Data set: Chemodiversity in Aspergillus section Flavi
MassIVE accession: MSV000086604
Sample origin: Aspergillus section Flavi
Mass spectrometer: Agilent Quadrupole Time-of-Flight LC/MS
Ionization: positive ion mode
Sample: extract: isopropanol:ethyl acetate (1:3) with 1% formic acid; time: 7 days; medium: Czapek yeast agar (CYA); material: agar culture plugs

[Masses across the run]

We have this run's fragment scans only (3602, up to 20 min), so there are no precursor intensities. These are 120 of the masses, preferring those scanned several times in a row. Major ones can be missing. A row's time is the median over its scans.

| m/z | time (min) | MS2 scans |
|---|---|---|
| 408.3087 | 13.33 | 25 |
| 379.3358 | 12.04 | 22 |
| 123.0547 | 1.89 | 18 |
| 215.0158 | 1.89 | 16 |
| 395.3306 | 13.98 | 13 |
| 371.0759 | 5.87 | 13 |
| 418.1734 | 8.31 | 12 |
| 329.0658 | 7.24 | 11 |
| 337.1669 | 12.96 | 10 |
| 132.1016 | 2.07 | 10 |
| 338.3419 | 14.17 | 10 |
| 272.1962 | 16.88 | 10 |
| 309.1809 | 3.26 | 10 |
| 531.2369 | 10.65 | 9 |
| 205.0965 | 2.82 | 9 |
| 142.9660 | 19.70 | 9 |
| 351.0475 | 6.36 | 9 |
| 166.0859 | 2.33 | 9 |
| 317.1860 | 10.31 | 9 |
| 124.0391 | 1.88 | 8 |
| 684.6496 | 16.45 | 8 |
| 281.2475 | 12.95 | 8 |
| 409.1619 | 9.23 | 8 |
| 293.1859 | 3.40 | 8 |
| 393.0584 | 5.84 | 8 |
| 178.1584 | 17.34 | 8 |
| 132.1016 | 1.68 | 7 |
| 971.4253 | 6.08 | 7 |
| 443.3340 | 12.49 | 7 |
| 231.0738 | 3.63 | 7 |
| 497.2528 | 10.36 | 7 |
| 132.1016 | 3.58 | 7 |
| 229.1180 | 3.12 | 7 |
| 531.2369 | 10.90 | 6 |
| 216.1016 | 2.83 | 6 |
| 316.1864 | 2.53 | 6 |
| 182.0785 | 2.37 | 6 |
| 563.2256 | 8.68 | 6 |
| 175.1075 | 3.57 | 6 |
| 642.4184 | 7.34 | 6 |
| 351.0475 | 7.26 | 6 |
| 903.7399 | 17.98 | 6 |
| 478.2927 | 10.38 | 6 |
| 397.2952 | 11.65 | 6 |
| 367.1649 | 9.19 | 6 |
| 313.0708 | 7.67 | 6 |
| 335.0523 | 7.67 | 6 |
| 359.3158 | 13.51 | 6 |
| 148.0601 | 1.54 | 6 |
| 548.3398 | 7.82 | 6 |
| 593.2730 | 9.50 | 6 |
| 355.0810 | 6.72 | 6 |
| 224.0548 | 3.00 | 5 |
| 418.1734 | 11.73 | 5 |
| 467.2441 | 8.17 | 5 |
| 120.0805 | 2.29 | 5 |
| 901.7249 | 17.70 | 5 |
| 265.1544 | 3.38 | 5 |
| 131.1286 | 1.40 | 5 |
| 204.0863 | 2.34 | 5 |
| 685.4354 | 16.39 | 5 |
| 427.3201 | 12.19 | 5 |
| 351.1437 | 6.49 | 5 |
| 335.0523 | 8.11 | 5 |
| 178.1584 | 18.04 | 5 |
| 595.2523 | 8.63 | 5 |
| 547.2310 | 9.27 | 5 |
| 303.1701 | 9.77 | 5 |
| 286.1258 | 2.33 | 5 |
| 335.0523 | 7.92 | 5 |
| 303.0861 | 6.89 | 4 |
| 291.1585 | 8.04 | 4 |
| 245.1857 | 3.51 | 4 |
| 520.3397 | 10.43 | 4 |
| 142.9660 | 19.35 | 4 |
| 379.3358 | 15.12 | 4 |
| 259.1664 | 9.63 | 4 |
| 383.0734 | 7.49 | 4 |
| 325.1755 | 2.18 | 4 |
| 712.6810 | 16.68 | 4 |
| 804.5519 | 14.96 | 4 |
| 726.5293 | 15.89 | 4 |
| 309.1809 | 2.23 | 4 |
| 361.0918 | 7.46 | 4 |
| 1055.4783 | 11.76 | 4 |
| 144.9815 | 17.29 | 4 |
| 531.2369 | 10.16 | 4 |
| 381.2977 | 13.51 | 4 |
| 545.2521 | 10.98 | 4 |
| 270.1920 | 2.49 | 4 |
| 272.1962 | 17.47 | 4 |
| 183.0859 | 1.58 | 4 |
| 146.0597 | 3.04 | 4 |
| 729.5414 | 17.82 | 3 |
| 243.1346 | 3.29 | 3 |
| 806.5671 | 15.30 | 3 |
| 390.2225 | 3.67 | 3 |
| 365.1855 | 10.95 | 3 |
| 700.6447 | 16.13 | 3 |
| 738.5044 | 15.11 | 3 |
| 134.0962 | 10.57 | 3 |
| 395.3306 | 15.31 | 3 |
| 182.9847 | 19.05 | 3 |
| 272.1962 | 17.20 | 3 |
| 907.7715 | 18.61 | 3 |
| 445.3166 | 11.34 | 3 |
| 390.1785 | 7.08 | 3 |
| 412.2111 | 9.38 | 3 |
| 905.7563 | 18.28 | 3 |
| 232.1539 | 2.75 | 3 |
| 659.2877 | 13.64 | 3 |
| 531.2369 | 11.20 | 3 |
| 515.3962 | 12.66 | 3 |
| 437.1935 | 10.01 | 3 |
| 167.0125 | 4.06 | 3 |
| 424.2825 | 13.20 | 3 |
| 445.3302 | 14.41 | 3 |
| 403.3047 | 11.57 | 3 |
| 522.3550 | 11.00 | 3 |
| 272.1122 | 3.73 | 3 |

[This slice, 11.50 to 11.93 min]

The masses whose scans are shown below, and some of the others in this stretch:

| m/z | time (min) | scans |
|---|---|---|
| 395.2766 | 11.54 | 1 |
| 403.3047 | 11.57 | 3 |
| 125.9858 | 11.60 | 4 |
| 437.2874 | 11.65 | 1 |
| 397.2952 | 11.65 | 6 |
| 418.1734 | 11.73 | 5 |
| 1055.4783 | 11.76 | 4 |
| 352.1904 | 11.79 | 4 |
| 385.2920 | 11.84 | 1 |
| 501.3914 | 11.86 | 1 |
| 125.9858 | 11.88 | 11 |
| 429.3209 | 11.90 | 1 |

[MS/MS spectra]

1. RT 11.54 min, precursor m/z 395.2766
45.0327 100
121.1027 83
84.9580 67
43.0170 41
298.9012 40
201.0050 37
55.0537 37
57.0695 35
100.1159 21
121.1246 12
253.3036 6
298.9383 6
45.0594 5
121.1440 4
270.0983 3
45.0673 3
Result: Fragments with one fitting formula: 57.0695 C4H9+, 55.0537 C4H7+, 45.0327 C2H5O+, 43.0170 C2H3O+.

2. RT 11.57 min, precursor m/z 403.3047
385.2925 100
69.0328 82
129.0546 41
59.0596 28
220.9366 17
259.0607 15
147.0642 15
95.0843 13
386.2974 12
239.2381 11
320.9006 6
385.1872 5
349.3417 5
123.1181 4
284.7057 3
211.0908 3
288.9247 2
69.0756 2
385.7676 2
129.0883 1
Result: Tentatively Span 40, CCCCCCCCCCCCCCCC(=O)OCC(O)C1OCC(O)C1O or a related isomer (C22H42O6, [M+H]+). This scan alone may not settle the call.
Peak formulas, by exact mass: 385.2925 C22H41O5+ (loss of H2O); 147.0642 C6H11O4+; 129.0546 C6H9O3+; 69.0328 C4H5O+

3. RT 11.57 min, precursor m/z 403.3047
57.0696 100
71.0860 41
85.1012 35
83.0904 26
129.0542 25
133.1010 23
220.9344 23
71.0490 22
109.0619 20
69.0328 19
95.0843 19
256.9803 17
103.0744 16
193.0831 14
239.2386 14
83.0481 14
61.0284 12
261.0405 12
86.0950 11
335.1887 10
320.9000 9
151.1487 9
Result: Fragments with one fitting formula: 133.1010 C10H13+, 85.1012 C6H13+, 71.0860 C5H11+, 71.0490 C4H7O+, 61.0284 C2H5O2+, 57.0696 C4H9+.

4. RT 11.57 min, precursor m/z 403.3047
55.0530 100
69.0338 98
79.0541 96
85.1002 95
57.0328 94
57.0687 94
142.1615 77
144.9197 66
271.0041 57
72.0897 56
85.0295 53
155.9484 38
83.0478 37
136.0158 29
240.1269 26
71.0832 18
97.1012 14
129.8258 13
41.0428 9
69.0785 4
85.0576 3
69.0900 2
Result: Composition C22H43O6+; not identified further.

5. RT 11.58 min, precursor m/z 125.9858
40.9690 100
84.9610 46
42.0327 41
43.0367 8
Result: Reads as inorganic or metal-containing ion.

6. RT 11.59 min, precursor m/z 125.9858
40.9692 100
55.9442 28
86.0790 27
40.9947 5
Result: Reads as inorganic or metal-containing ion.

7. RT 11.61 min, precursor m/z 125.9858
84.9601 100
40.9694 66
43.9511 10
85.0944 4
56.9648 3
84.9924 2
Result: Reads as inorganic or metal-containing ion.

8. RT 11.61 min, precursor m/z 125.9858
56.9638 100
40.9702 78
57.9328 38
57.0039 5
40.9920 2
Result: Reads as inorganic or metal-containing ion.

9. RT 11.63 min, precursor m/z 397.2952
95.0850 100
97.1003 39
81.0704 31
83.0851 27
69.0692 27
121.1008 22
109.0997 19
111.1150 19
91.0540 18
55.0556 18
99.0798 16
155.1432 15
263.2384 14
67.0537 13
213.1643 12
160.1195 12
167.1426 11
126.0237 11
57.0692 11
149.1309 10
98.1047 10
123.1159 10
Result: Best ion formula, uncertain: C23H41O5+.
Peak formulas, by exact mass: 213.1643 C16H21+; 167.1426 C11H19O+; 155.1432 C10H19O+; 123.1159 C9H15+; 121.1008 C9H13+; 99.0798 C6H11O+; 97.1003 C7H13+; 95.0850 C7H11+; 91.0540 C7H7+; 83.0851 C6H11+; 81.0704 C6H9+; 69.0692 C5H9+; 67.0537 C5H7+; 57.0692 C4H9+

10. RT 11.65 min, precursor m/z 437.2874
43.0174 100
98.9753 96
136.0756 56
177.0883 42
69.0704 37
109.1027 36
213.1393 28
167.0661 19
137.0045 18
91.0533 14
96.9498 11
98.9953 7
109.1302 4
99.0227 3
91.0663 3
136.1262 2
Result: Composition C23H42NaO6+; not identified further. Another ion of the same compound would help confirm this.

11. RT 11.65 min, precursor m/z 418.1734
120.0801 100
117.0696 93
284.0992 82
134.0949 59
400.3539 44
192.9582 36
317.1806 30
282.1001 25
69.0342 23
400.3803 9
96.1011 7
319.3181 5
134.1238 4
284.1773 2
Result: Ion C22H25N3NaO4+, likely [M+Na]+ of C22H25N3O4; structure open. Class: Carboxylic acids and derivatives. This scan alone may not settle the call.
Peak formulas, by exact mass: 284.0992 C13H15N3NaO3+; 282.1001 C17H13N3Na+; 120.0801 C8H10N+; 117.0696 C9H9+; 69.0342 C4H5O+

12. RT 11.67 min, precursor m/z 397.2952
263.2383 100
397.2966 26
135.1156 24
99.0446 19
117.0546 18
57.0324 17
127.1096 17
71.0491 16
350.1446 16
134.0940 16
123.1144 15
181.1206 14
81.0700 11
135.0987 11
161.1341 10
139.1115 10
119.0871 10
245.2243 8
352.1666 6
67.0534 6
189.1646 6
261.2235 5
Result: Best ion formula, uncertain: C23H41O5+.

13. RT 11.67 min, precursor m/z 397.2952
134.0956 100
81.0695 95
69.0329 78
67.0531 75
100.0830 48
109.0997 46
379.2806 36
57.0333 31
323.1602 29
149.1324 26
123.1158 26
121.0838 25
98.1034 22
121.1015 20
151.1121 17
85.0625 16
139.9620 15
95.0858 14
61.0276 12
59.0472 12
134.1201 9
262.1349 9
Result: Best ion formula, uncertain: C23H41O5+.
Peak formulas, by exact mass: 151.1121 C10H15O+; 149.1324 C11H17+; 123.1158 C9H15+; 121.1015 C9H13+; 95.0858 C7H11+; 81.0695 C6H9+; 69.0329 C4H5O+; 67.0531 C5H7+; 61.0276 C2H5O2+; 57.0333 C3H5O+

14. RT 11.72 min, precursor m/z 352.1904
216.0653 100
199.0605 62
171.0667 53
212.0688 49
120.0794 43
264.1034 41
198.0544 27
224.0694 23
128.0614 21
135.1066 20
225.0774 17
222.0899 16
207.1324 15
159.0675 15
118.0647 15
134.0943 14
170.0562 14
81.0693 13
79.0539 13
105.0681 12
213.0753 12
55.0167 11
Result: Best ion formula, uncertain: C22H26NO3+.
Peak formulas, by exact mass: 225.0774 C14H11NO2+•; 224.0694 C14H10NO2+; 222.0899 C15H12NO+; 216.0653 C12H10NO3+; 198.0544 C12H8NO2+; 171.0667 C11H9NO+•; 159.0675 C10H9NO+•; 128.0614 C10H8+•; 118.0647 C8H8N+; 81.0693 C6H9+; 79.0539 C6H7+

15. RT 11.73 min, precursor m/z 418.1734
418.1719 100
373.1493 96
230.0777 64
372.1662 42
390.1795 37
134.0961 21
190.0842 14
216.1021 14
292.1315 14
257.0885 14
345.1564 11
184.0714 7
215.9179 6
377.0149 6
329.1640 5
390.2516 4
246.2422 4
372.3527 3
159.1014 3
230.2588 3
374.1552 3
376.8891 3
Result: Ion C22H25N3NaO4+, likely [M+Na]+ of C22H25N3O4; structure open. Class: Carboxylic acids and derivatives.
Peak formulas, by exact mass: 418.1719 precursor; 390.1795 C21H25N3NaO3+ (loss of CO); 372.1662 C21H23N3NaO2+ (loss of CH2O2); 345.1564 C20H22N2NaO2+ (loss of C2H3NO2); 329.1640 C22H21N2O+; 257.0885 C12H14N2NaO3+; 230.0777 C11H13NNaO3+; 216.1021 C13H14NO2+; 190.0842 C9H13NNaO2+; 184.0714 C7H10N3O3+; 134.0961 C9H12N+

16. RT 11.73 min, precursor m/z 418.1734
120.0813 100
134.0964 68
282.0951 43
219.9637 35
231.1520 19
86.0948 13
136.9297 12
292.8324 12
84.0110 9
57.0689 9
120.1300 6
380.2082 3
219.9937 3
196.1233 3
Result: Ion C22H25N3NaO4+, likely [M+Na]+ of C22H25N3O4; structure open. Class: Carboxylic acids and derivatives. This scan alone may not settle the call.
Peak formulas, by exact mass: 134.0964 C9H12N+; 120.0813 C8H10N+; 57.0689 C4H9+

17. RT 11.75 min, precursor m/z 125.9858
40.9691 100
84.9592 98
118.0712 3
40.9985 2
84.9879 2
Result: Reads as inorganic or metal-containing ion.

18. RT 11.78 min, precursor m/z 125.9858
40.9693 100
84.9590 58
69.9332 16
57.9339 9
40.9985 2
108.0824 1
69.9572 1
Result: Reads as inorganic or metal-containing ion. This scan alone may not settle the call.

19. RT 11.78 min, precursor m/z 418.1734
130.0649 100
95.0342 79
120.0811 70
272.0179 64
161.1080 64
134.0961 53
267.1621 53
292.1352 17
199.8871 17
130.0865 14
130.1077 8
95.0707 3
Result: Ion C22H25N3NaO4+, likely [M+Na]+ of C22H25N3O4; structure open. Class: Carboxylic acids and derivatives. This scan alone may not settle the call.
Peak formulas, by exact mass: 267.1621 C18H21NO+•; 134.0961 C9H12N+; 130.0865 C6H12NO2+; 130.0649 C9H8N+; 120.0811 C8H10N+; 95.0342 C2H7O4+

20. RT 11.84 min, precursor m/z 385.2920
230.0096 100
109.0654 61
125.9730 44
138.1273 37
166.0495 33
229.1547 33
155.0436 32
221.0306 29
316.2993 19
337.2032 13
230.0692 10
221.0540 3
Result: Fragments with one fitting formula: 138.1273 C9H16N+, 109.0654 C7H9O+.

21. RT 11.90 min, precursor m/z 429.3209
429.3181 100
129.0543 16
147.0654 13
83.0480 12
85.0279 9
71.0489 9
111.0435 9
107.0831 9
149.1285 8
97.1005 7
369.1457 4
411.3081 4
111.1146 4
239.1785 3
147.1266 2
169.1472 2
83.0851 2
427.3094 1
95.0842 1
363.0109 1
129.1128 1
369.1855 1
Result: Best ion formula, uncertain: C24H45O6+.
Peak formulas, by exact mass: 429.3181 precursor; 411.3081 C24H43O5+ (loss of H2O); 147.0654 C6H11O4+; 129.0543 C6H9O3+; 111.0435 C6H7O2+; 97.1005 C7H13+; 85.0279 C4H5O2+; 83.0851 C6H11+; 83.0480 C5H7O+; 71.0489 C4H7O+

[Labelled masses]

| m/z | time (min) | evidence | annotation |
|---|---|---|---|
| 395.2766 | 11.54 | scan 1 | no label |
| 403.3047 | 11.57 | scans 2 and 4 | tentatively Span 40 or an isomer, C22H42O6 [M+H]+, usually a lab contaminant |
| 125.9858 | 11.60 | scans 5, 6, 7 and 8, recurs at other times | probably an inorganic or metal-containing ion (perhaps background, or a peak's tail) |
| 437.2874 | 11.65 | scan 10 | probably C23H42NaO6+ |
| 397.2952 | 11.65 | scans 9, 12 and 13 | tentatively C23H41O5+ |
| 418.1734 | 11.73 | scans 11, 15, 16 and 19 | probably C22H25N3O4 [M+Na]+ |
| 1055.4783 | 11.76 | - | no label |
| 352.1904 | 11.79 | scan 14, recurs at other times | tentatively C22H26NO3+ (perhaps background, or a peak's tail) |
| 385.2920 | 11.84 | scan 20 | no label |
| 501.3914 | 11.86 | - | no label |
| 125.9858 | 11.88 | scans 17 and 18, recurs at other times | probably an inorganic or metal-containing ion (perhaps background, or a peak's tail) |
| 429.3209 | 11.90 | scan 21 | tentatively C24H45O6+ |